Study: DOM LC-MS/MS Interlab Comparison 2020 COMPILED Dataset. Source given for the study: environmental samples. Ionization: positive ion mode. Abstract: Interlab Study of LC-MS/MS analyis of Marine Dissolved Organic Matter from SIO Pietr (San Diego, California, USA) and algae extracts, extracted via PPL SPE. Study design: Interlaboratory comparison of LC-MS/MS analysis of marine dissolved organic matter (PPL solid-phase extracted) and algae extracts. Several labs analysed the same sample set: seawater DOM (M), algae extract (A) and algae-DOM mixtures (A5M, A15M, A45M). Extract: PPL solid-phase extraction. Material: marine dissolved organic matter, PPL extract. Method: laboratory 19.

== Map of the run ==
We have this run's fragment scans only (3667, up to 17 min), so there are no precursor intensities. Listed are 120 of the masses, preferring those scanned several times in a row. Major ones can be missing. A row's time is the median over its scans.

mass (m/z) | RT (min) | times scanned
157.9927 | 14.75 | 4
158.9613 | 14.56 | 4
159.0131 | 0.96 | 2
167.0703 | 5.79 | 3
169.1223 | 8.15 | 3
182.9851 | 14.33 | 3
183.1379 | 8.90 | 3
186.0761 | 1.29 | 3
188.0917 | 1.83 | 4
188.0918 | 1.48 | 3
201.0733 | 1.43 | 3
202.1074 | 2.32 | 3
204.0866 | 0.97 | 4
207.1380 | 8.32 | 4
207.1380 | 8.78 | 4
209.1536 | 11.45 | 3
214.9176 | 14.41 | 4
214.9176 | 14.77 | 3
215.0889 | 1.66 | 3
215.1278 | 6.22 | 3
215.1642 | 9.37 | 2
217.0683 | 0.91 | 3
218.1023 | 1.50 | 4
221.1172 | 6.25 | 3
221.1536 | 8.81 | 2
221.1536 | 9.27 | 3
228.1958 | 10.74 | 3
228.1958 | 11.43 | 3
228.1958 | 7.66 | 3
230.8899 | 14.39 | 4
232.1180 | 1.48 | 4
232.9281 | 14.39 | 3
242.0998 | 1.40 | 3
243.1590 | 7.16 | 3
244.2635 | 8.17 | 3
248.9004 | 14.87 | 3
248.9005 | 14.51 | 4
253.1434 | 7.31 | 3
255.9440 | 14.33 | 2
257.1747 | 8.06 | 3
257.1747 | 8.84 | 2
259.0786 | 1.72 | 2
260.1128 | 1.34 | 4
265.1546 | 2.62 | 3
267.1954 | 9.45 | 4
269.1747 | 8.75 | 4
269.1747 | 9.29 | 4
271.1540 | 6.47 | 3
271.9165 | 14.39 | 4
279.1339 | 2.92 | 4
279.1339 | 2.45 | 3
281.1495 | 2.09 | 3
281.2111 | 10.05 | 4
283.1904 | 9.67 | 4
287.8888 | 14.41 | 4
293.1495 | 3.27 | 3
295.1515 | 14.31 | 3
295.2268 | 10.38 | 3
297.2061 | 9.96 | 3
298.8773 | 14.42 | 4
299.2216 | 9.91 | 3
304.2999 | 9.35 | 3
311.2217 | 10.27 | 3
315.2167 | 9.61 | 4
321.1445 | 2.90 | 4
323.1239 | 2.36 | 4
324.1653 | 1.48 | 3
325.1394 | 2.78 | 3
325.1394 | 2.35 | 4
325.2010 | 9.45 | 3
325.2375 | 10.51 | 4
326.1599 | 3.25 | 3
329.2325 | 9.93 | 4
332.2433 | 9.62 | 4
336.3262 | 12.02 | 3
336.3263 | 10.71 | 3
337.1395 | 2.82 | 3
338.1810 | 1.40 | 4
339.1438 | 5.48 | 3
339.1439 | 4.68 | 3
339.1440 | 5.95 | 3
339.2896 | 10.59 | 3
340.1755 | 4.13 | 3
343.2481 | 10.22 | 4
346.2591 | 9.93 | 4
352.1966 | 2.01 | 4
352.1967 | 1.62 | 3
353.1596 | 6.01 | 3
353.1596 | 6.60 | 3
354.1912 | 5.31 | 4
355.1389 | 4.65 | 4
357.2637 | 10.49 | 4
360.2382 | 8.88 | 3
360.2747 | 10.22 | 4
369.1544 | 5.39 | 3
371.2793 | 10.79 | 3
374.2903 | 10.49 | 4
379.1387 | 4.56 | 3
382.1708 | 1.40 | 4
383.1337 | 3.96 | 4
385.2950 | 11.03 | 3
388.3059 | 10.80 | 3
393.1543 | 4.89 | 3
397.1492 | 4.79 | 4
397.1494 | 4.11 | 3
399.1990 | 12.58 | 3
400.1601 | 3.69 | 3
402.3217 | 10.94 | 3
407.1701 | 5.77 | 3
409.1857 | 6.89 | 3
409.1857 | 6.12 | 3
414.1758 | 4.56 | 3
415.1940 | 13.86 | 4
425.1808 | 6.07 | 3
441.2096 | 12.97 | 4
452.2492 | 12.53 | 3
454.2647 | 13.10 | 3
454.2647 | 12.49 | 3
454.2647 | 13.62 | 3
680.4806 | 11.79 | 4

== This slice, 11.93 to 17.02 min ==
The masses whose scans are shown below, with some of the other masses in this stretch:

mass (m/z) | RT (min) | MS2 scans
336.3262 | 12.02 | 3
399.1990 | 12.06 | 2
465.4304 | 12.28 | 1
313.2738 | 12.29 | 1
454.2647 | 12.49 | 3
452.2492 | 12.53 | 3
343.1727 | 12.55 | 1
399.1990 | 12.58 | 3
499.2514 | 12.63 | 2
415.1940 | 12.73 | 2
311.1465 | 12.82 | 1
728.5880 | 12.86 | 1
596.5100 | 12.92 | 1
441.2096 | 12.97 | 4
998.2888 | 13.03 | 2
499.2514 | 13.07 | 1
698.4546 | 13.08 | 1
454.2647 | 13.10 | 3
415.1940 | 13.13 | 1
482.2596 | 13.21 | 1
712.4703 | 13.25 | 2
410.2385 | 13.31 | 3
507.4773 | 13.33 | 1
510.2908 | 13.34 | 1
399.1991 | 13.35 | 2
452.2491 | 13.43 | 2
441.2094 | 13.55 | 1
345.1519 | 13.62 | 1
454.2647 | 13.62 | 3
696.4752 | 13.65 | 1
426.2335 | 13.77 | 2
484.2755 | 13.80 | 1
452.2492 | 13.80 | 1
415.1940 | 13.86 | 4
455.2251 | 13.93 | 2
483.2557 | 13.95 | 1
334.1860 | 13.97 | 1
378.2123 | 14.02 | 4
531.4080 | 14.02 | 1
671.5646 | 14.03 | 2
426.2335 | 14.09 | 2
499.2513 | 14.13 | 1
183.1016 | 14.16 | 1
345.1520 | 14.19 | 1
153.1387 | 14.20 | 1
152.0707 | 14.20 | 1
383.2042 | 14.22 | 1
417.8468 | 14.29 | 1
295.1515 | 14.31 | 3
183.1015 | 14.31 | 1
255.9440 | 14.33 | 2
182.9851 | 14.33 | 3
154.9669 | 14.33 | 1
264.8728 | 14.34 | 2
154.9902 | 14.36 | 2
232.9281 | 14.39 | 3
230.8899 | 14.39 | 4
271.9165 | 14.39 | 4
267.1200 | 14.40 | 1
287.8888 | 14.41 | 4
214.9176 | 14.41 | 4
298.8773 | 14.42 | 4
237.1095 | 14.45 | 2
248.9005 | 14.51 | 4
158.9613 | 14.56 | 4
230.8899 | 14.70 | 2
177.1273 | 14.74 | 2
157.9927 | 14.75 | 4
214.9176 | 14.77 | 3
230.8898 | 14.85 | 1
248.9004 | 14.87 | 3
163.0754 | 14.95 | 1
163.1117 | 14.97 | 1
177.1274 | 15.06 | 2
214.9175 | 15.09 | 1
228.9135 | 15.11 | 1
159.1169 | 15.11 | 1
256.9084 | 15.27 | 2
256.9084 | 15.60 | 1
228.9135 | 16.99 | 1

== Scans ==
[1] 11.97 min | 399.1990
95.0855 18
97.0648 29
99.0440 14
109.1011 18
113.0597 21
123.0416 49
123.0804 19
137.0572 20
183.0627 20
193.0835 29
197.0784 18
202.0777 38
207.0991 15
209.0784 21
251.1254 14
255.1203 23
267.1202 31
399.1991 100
Ion C18H32NaO8+, likely [M+Na]+ of C18H32O8; structure open. Estimated probability 0.88.
Peaks: m/z 95.0855 C7H11+; m/z 97.0648 C6H9O+; m/z 99.0440 C5H7O2+; m/z 109.1011 C8H13+; m/z 113.0597 C6H9O2+; m/z 123.0416 C5H8NaO2+; m/z 137.0572 C6H10NaO2+; m/z 183.0627 C7H12NaO4+; m/z 193.0835 C9H14NaO3+; m/z 197.0784 C8H14NaO4+; m/z 207.0991 C10H16NaO3+ loss of C8H16O5; m/z 209.0784 C9H14NaO4+ loss of C9H18O4; m/z 251.1254 C12H20NaO4+ loss of C6H12O4; m/z 255.1203 C11H20NaO5+ loss of C7H12O3; m/z 267.1202 C12H20NaO5+ loss of C6H12O3; m/z 399.1991 precursor

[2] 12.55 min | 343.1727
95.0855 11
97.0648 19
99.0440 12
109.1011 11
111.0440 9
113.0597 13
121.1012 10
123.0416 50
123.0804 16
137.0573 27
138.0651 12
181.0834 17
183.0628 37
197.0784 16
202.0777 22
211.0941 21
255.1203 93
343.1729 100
Best ion formula, uncertain: C15H28NaO7+. Estimated probability 0.59.
Peaks: m/z 95.0855 C7H11+; m/z 97.0648 C6H9O+; m/z 99.0440 C5H7O2+; m/z 109.1011 C8H13+; m/z 111.0440 C6H7O2+; m/z 113.0597 C6H9O2+; m/z 123.0416 C5H8NaO2+; m/z 137.0573 C6H10NaO2+; m/z 181.0834 C8H14NaO3+ loss of C7H14O4; m/z 183.0628 C7H12NaO4+ loss of C8H16O3; m/z 197.0784 C8H14NaO4+ loss of C7H14O3; m/z 211.0941 C9H16NaO4+ loss of C6H12O3; m/z 255.1203 C11H20NaO5+ loss of C4H8O2; m/z 343.1729 precursor

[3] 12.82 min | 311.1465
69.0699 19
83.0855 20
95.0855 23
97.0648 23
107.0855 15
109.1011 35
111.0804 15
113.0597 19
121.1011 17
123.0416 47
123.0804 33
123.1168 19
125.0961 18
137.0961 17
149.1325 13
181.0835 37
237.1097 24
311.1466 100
Ion C14H24NaO6+, likely [M+Na]+ of C14H24O6; structure open. Estimated probability 0.70.
Peaks: m/z 69.0699 C5H9+; m/z 83.0855 C6H11+; m/z 95.0855 C7H11+; m/z 97.0648 C6H9O+; m/z 107.0855 C8H11+; m/z 109.1011 C8H13+; m/z 111.0804 C7H11O+; m/z 113.0597 C6H9O2+ loss of C8H15NaO4; m/z 123.0416 C5H8NaO2+ loss of C9H16O4; m/z 123.1168 C9H15+ loss of C5H9NaO6; m/z 125.0961 C8H13O+ loss of C6H11NaO5; m/z 137.0961 C9H13O+ loss of C5H11NaO5; m/z 149.1325 C11H17+ loss of C3H7NaO6; m/z 181.0835 C8H14NaO3+ loss of C6H10O3; m/z 237.1097 C11H18NaO4+ loss of C3H6O2; m/z 311.1466 precursor

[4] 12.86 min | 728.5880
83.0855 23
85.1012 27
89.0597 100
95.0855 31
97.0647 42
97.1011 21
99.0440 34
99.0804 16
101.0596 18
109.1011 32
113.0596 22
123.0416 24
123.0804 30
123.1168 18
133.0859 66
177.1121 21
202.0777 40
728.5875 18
Ion C38H82NO11+, likely [M+NH4]+ of C38H78O11; structure open. Estimated probability 0.74.
Peaks: m/z 83.0855 C6H11+; m/z 85.1012 C6H13+; m/z 95.0855 C7H11+; m/z 97.0647 C6H9O+; m/z 97.1011 C7H13+; m/z 99.0440 C5H7O2+; m/z 99.0804 C6H11O+; m/z 101.0596 C5H9O2+; m/z 109.1011 C8H13+; m/z 113.0596 C6H9O2+; m/z 123.1168 C9H15+; m/z 728.5875 precursor
Possible structures for C38H78O11 [M+NH4]+ (probability): CCCCCCCCCCCCCCCCCCOCCOCCOCCOCCOCCOCCOCCOCCOCCOCCO: 0.40; none of these: 0.60

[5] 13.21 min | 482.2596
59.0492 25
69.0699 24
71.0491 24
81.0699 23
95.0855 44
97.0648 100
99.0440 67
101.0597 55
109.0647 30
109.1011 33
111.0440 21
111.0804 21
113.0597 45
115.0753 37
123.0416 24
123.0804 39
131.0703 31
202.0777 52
Best ion formula, uncertain: C21H40NO11+. This spectrum alone may not be enough to confirm it. Estimated probability 0.55.
Peaks: m/z 59.0492 C3H7O+; m/z 69.0699 C5H9+; m/z 71.0491 C4H7O+; m/z 81.0699 C6H9+; m/z 95.0855 C7H11+; m/z 97.0648 C6H9O+; m/z 99.0440 C5H7O2+; m/z 101.0597 C5H9O2+; m/z 109.0647 C7H9O+; m/z 109.1011 C8H13+; m/z 111.0440 C6H7O2+; m/z 111.0804 C7H11O+; m/z 113.0597 C6H9O2+; m/z 115.0753 C6H11O2+; m/z 131.0703 C6H11O3+

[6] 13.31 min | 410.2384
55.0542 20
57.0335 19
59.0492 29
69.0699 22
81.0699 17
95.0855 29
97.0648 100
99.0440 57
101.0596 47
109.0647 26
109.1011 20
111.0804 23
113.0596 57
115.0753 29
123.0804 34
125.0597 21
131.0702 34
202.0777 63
Ion C18H36NO9+, likely [M+NH4]+ of C18H32O9; structure open. Estimated probability 0.90.
Peaks: m/z 55.0542 C4H7+; m/z 57.0335 C3H5O+; m/z 59.0492 C3H7O+; m/z 69.0699 C5H9+; m/z 81.0699 C6H9+; m/z 95.0855 C7H11+; m/z 97.0648 C6H9O+; m/z 99.0440 C5H7O2+; m/z 101.0596 C5H9O2+; m/z 109.0647 C7H9O+; m/z 109.1011 C8H13+; m/z 111.0804 C7H11O+; m/z 113.0596 C6H9O2+; m/z 115.0753 C6H11O2+; m/z 125.0597 C7H9O2+; m/z 131.0702 C6H11O3+

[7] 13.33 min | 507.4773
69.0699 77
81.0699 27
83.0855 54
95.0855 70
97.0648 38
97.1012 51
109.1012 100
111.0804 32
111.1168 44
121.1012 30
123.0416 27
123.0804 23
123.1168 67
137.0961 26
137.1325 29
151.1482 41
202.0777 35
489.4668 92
Composition C33H63O3+; not identified further. Estimated probability 0.98.
Peaks: m/z 69.0699 C5H9+; m/z 81.0699 C6H9+; m/z 83.0855 C6H11+; m/z 95.0855 C7H11+; m/z 97.0648 C6H9O+; m/z 97.1012 C7H13+; m/z 109.1012 C8H13+; m/z 111.0804 C7H11O+; m/z 111.1168 C8H15+; m/z 123.1168 C9H15+; m/z 137.0961 C9H13O+; m/z 137.1325 C10H17+; m/z 151.1482 C11H19+; m/z 489.4668 C33H61O2+ loss of H2O

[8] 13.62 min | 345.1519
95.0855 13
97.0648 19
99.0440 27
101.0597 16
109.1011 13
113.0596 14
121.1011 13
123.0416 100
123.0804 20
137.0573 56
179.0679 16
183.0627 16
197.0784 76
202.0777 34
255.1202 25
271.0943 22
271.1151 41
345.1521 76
Ion C14H26NaO8+, likely [M+Na]+ of C14H26O8; structure open. Estimated probability 0.75.
Peaks: m/z 95.0855 C7H11+; m/z 97.0648 C6H9O+; m/z 99.0440 C5H7O2+; m/z 101.0597 C5H9O2+; m/z 109.1011 C8H13+; m/z 113.0596 C6H9O2+; m/z 123.0416 C5H8NaO2+; m/z 137.0573 C6H10NaO2+; m/z 179.0679 C8H12NaO3+ loss of C6H14O5; m/z 183.0627 C7H12NaO4+ loss of C7H14O4; m/z 197.0784 C8H14NaO4+ loss of C6H12O4; m/z 255.1202 C11H20NaO5+ loss of C3H6O3; m/z 271.1151 C11H20NaO6+ loss of C3H6O2; m/z 345.1521 precursor

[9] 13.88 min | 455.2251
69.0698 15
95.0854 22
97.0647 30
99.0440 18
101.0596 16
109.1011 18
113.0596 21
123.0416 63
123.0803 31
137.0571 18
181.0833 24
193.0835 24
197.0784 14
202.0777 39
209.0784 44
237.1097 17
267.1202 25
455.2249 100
Ion C21H36NaO9+, likely [M+Na]+ of C21H36O9; structure open. Estimated probability 0.82.
Peaks: m/z 69.0698 C5H9+; m/z 95.0854 C7H11+; m/z 97.0647 C6H9O+; m/z 99.0440 C5H7O2+; m/z 101.0596 C5H9O2+; m/z 109.1011 C8H13+; m/z 113.0596 C6H9O2+; m/z 123.0416 C5H8NaO2+; m/z 137.0571 C6H10NaO2+; m/z 181.0833 C8H14NaO3+; m/z 193.0835 C9H14NaO3+; m/z 197.0784 C8H14NaO4+; m/z 209.0784 C9H14NaO4+; m/z 237.1097 C11H18NaO4+; m/z 267.1202 C12H20NaO5+ loss of C9H16O4; m/z 455.2249 precursor

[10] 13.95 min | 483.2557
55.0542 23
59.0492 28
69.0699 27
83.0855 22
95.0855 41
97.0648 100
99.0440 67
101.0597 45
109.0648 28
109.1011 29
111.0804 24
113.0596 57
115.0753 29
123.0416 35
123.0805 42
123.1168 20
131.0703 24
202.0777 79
Small ions: 131.0703 C6H11O3+, 123.1168 C9H15+, 115.0753 C6H11O2+, 113.0596 C6H9O2+, 111.0804 C7H11O+, 109.1011 C8H13+, 109.0648 C7H9O+, 101.0597 C5H9O2+, 99.0440 C5H7O2+, 97.0648 C6H9O+, 95.0855 C7H11+, 83.0855 C6H11+, 69.0699 C5H9+, 59.0492 C3H7O+, 55.0542 C4H7+. Formula candidates: C23H40NaO9+, score 0.14.

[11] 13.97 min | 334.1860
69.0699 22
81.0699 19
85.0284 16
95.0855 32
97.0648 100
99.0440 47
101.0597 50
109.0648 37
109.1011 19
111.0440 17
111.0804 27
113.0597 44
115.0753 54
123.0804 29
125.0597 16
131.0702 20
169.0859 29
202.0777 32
Ion C15H28NO7+, likely [M+NH4]+ of C15H24O7; structure open. Estimated probability 0.91.
Peaks: m/z 69.0699 C5H9+; m/z 81.0699 C6H9+; m/z 85.0284 C4H5O2+; m/z 95.0855 C7H11+; m/z 97.0648 C6H9O+; m/z 99.0440 C5H7O2+; m/z 101.0597 C5H9O2+; m/z 109.0648 C7H9O+; m/z 109.1011 C8H13+; m/z 111.0440 C6H7O2+; m/z 111.0804 C7H11O+; m/z 113.0597 C6H9O2+; m/z 115.0753 C6H11O2+; m/z 125.0597 C7H9O2+; m/z 131.0702 C6H11O3+; m/z 169.0859 C9H13O3+ loss of C6H15NO4

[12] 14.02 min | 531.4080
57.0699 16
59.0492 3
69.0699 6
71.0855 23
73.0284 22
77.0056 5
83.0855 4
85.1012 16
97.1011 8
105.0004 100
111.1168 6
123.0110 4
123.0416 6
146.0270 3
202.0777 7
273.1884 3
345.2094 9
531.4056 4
[M+H]+ of C30H58O5S; probably CCCCCCCCCCCCOC(=O)CCSCCC(=O)OCCCCCCC(O)CCCCC or a near isomer. Estimated probability 0.86. Class: Carboxylic acids and derivatives.
Peaks: m/z 57.0699 C4H9+; m/z 69.0699 C5H9+; m/z 71.0855 C5H11+; m/z 73.0284 C3H5O2+; m/z 77.0056 C2H5OS+; m/z 83.0855 C6H11+; m/z 85.1012 C6H13+; m/z 97.1011 C7H13+; m/z 105.0004 C3H5O2S+; m/z 111.1168 C8H15+; m/z 123.0110 C3H7O3S+; m/z 345.2094 C18H33O4S+ loss of C12H26O; m/z 531.4056 precursor

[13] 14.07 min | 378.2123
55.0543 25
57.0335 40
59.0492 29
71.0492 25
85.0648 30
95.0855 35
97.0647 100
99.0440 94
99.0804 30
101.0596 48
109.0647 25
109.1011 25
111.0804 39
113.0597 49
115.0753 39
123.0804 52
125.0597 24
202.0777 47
Composition C17H32NO8+; not identified further. Estimated probability 0.91.
Peaks: m/z 55.0543 C4H7+; m/z 57.0335 C3H5O+; m/z 59.0492 C3H7O+; m/z 71.0492 C4H7O+; m/z 85.0648 C5H9O+; m/z 95.0855 C7H11+; m/z 97.0647 C6H9O+; m/z 99.0440 C5H7O2+; m/z 99.0804 C6H11O+; m/z 101.0596 C5H9O2+; m/z 109.0647 C7H9O+; m/z 109.1011 C8H13+; m/z 111.0804 C7H11O+; m/z 113.0597 C6H9O2+; m/z 115.0753 C6H11O2+; m/z 125.0597 C7H9O2+
Possible structures for C17H28O8 [M+NH4]+ (probability): C(OCC(COCC1CO1)(COCC1CO1)COCC1CO1)C1CO1: 0.12; none of these: 0.88

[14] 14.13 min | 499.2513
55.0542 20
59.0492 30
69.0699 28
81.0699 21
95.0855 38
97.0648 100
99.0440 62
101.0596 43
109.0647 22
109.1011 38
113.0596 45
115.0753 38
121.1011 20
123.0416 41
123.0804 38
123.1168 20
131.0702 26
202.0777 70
Ion C23H40NaO10+, likely [M+Na]+ of C23H40O10; structure open. Estimated probability 0.94.
Peaks: m/z 55.0542 C4H7+; m/z 59.0492 C3H7O+; m/z 69.0699 C5H9+; m/z 81.0699 C6H9+; m/z 95.0855 C7H11+; m/z 97.0648 C6H9O+; m/z 99.0440 C5H7O2+; m/z 101.0596 C5H9O2+; m/z 109.0647 C7H9O+; m/z 109.1011 C8H13+; m/z 113.0596 C6H9O2+; m/z 115.0753 C6H11O2+; m/z 123.0416 C5H8NaO2+; m/z 123.1168 C9H15+; m/z 131.0702 C6H11O3+

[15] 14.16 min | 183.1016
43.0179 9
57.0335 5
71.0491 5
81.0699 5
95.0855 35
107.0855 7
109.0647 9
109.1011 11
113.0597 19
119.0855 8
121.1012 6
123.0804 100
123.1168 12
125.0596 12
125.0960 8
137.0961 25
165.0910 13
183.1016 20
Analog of Cantharidin (CC12C(=O)OC(=O)C1(C)C1CCC2O1); mass difference -13.9793, +H2 -O. Likely C10H14O3, observed as [M+H]+. The link is tentative.
Peaks: m/z 71.0491 C4H7O+ loss of C6H8O2; m/z 81.0699 C6H9+ loss of C4H6O3; m/z 95.0855 C7H11+ loss of C3H4O3; m/z 107.0855 C8H11+ loss of C2H4O3; m/z 109.0647 C7H9O+ loss of C3H6O2; m/z 109.1011 C8H13+ loss of C2H2O3; m/z 119.0855 C9H11+ loss of CH2O2 + H2O; m/z 125.0596 C7H9O2+ loss of C3H6O; m/z 125.0960 C8H13O+ loss of C2H2O2; m/z 137.0961 C9H13O+ loss of CH2O2; m/z 165.0910 C10H13O2+ loss of H2O; m/z 183.1016 precursor

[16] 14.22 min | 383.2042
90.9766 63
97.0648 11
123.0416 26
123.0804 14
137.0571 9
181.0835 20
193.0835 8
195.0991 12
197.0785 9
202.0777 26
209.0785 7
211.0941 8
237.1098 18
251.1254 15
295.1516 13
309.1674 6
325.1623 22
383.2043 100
Small ions: 97.0648 C6H9O+.

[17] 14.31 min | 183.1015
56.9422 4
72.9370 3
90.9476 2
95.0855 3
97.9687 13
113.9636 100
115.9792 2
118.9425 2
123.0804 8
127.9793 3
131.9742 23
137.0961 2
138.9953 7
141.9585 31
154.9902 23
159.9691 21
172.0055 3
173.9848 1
Likely inorganic or metal-containing ion. Estimated probability 0.80.

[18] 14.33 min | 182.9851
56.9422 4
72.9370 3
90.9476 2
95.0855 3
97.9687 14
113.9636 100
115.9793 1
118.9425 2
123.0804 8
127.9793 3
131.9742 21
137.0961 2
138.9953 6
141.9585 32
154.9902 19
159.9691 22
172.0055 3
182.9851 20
Likely inorganic or metal-containing ion. Estimated probability 0.80.

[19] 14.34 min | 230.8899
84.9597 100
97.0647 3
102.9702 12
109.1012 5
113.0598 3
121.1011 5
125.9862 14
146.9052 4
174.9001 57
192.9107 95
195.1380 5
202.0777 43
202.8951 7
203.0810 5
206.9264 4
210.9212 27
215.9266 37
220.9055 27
Likely inorganic or metal-containing ion. A better scan would help confirm this. Estimated probability 0.78.

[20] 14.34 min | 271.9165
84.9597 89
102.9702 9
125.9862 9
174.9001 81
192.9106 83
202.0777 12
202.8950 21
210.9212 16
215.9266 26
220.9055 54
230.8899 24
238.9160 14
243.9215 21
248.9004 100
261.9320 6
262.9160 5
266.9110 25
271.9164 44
Likely inorganic or metal-containing ion. Estimated probability 0.80.

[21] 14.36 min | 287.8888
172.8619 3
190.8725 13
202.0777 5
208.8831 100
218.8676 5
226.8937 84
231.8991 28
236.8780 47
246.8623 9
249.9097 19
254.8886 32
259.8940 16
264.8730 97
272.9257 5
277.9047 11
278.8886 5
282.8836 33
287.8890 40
Likely inorganic or metal-containing ion. Estimated probability 0.80.

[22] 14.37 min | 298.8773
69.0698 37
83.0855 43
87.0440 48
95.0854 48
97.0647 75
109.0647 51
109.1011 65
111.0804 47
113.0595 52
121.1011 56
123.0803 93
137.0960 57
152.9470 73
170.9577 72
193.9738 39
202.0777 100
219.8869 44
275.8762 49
Likely inorganic or metal-containing ion. A better scan would help confirm this. Estimated probability 0.78.

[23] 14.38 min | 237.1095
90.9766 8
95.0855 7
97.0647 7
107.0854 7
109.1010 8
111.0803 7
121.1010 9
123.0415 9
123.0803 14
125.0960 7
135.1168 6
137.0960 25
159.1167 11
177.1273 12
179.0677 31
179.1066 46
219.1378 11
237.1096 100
Best ion formula, uncertain: C11H18NaO4+. This spectrum alone may not be enough to confirm it. Estimated probability 0.71.
Peaks: m/z 95.0855 C7H11+ loss of C4H7NaO4; m/z 97.0647 C6H9O+ loss of C5H9NaO3; m/z 107.0854 C8H11+ loss of C3H7NaO4; m/z 109.1010 C8H13+ loss of C3H5NaO4; m/z 111.0803 C7H11O+ loss of C4H7NaO3; m/z 123.0415 C5H8NaO2+ loss of C6H10O2; m/z 125.0960 C8H13O+ loss of C3H5NaO3; m/z 135.1168 C10H15+ loss of CH3NaO4; m/z 137.0960 C9H13O+ loss of C2H5NaO3; m/z 179.0677 C8H12NaO3+ loss of C3H6O; m/z 179.1066 C11H15O2+; m/z 237.1096 precursor

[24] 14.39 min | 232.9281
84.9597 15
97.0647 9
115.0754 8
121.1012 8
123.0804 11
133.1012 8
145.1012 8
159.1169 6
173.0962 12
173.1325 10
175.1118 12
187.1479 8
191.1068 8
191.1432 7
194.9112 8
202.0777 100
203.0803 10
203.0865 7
No confident match or formula.

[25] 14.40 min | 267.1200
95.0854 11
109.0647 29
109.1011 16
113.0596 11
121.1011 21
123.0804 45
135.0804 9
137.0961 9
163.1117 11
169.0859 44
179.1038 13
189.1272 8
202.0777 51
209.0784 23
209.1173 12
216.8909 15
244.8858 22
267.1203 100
Ion C12H20NaO5+, likely [M+Na]+ of C12H20O5; structure open. Estimated probability 0.85.
Peaks: m/z 95.0854 C7H11+ loss of C5H9NaO5; m/z 109.0647 C7H9O+ loss of C5H11NaO4; m/z 109.1011 C8H13+ loss of C4H7NaO5; m/z 113.0596 C6H9O2+ loss of C6H11NaO3; m/z 135.0804 C9H11O+; m/z 137.0961 C9H13O+ loss of C3H7NaO4; m/z 163.1117 C11H15O+; m/z 169.0859 C9H13O3+ loss of C3H7NaO2; m/z 179.1038 C9H16NaO2+ loss of C3H4O3; m/z 209.0784 C9H14NaO4+ loss of C3H6O; m/z 209.1173 C12H17O3+; m/z 267.1203 precursor

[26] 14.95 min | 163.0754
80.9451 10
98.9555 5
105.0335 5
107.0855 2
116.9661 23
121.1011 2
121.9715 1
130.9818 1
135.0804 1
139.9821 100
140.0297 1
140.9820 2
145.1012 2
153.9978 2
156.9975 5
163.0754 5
Composition C10H11O2+; not identified further. A better scan would help confirm this. Much of the strong signal is not assigned to this ion.

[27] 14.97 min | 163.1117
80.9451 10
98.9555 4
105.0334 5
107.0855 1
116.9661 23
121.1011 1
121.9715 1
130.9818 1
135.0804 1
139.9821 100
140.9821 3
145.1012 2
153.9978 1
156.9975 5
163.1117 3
Composition C11H15O+; not identified further. Possibly formed in the source. Much of the strong signal is not assigned to this ion.

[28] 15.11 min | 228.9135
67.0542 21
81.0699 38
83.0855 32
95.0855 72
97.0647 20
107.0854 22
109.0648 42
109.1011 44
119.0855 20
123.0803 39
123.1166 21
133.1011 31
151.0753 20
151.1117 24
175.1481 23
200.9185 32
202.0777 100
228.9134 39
Neutral losses: CO to 200.9185.

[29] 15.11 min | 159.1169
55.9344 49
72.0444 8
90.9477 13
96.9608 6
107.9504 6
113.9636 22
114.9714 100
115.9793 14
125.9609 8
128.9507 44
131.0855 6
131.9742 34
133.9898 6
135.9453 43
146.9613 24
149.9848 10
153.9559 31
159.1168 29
Best ion formula, uncertain: C12H15+. Another ion of the same compound would help confirm this. Much of the strong signal is not assigned to this ion.

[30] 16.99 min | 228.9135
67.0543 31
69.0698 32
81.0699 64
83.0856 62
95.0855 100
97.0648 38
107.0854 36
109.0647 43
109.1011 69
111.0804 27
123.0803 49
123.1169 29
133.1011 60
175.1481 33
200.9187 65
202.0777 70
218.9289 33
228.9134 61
Neutral losses: CO to 200.9187.

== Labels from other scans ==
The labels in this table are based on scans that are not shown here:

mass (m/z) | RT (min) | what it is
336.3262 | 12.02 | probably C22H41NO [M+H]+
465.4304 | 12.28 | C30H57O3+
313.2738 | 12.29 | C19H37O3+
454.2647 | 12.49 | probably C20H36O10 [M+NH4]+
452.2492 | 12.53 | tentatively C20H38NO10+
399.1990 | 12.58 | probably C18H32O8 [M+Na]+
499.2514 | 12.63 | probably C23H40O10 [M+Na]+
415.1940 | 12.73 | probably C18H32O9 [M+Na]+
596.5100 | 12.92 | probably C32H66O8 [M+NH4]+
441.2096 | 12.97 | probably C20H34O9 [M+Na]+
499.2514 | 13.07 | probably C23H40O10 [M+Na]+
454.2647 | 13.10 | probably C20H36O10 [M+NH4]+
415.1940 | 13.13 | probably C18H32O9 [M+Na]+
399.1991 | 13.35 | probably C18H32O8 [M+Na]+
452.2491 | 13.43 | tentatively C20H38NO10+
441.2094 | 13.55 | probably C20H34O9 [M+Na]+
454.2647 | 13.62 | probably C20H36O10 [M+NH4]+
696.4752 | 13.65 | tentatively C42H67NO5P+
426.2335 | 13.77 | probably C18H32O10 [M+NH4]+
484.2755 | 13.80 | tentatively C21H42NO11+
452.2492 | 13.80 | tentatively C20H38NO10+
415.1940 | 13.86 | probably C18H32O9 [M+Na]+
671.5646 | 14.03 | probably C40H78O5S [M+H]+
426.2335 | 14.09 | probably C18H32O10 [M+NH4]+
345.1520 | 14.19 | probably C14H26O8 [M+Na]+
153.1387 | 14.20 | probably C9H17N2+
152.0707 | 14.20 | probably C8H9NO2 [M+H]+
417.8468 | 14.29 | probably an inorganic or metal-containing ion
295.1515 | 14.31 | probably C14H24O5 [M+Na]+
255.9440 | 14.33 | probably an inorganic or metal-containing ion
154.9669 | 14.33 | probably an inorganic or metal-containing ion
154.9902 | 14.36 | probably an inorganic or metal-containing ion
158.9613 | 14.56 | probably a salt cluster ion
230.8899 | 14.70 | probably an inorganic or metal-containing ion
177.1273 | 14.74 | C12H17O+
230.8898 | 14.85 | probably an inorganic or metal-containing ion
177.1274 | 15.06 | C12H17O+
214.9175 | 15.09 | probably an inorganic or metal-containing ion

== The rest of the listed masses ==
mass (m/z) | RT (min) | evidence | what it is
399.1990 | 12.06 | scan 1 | probably C18H32O8 [M+Na]+
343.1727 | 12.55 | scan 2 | tentatively C15H28NaO7+
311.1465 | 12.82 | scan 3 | probably C14H24O6 [M+Na]+
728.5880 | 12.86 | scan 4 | probably C38H78O11 [M+NH4]+
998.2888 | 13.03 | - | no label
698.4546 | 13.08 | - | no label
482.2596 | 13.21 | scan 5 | tentatively C21H40NO11+
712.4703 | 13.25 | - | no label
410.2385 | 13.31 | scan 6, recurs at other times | probably C18H32O9 [M+NH4]+ (perhaps background, or a peak's tail)
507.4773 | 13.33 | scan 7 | C33H63O3+
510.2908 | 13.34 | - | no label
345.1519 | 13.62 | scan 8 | probably C14H26O8 [M+Na]+
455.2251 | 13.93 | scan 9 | probably C21H36O9 [M+Na]+
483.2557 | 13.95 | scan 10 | no label
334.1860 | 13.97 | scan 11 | probably C15H24O7 [M+NH4]+
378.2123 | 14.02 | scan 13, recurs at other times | C17H32NO8+ (perhaps background, or a peak's tail)
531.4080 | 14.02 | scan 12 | likely CCCCCCCCCCCCOC(=O)CCSCCC(=O)OCCCCCCC(O)CCCCC or an isomer, C30H58O5S [M+H]+, usually a lab contaminant
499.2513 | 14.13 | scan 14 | probably C23H40O10 [M+Na]+
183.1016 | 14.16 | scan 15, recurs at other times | probably C10H14O3 [M+H]+ (perhaps background, or a peak's tail)
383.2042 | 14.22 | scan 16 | no label
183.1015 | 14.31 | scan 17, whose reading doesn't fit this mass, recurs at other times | no label (perhaps background, or a peak's tail)
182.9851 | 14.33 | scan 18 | probably an inorganic or metal-containing ion
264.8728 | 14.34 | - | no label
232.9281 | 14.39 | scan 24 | no label
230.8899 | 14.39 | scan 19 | probably an inorganic or metal-containing ion
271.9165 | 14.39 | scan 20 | probably an inorganic or metal-containing ion
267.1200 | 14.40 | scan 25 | probably C12H20O5 [M+Na]+
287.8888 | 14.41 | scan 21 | probably an inorganic or metal-containing ion
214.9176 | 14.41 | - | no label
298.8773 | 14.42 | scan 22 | probably an inorganic or metal-containing ion
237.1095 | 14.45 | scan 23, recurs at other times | tentatively C11H18NaO4+ (perhaps background, or a peak's tail)
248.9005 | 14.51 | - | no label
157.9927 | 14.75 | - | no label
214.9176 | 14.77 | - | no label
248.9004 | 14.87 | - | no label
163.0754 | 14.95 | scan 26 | probably C10H11O2+ (the spectrum may be mixed)
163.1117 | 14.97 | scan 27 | probably C11H15O+ (the spectrum may be mixed)
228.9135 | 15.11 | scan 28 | no label
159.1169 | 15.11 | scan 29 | tentatively C12H15+ (the spectrum may be mixed)
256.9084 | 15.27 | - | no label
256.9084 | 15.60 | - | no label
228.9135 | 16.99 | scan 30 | no label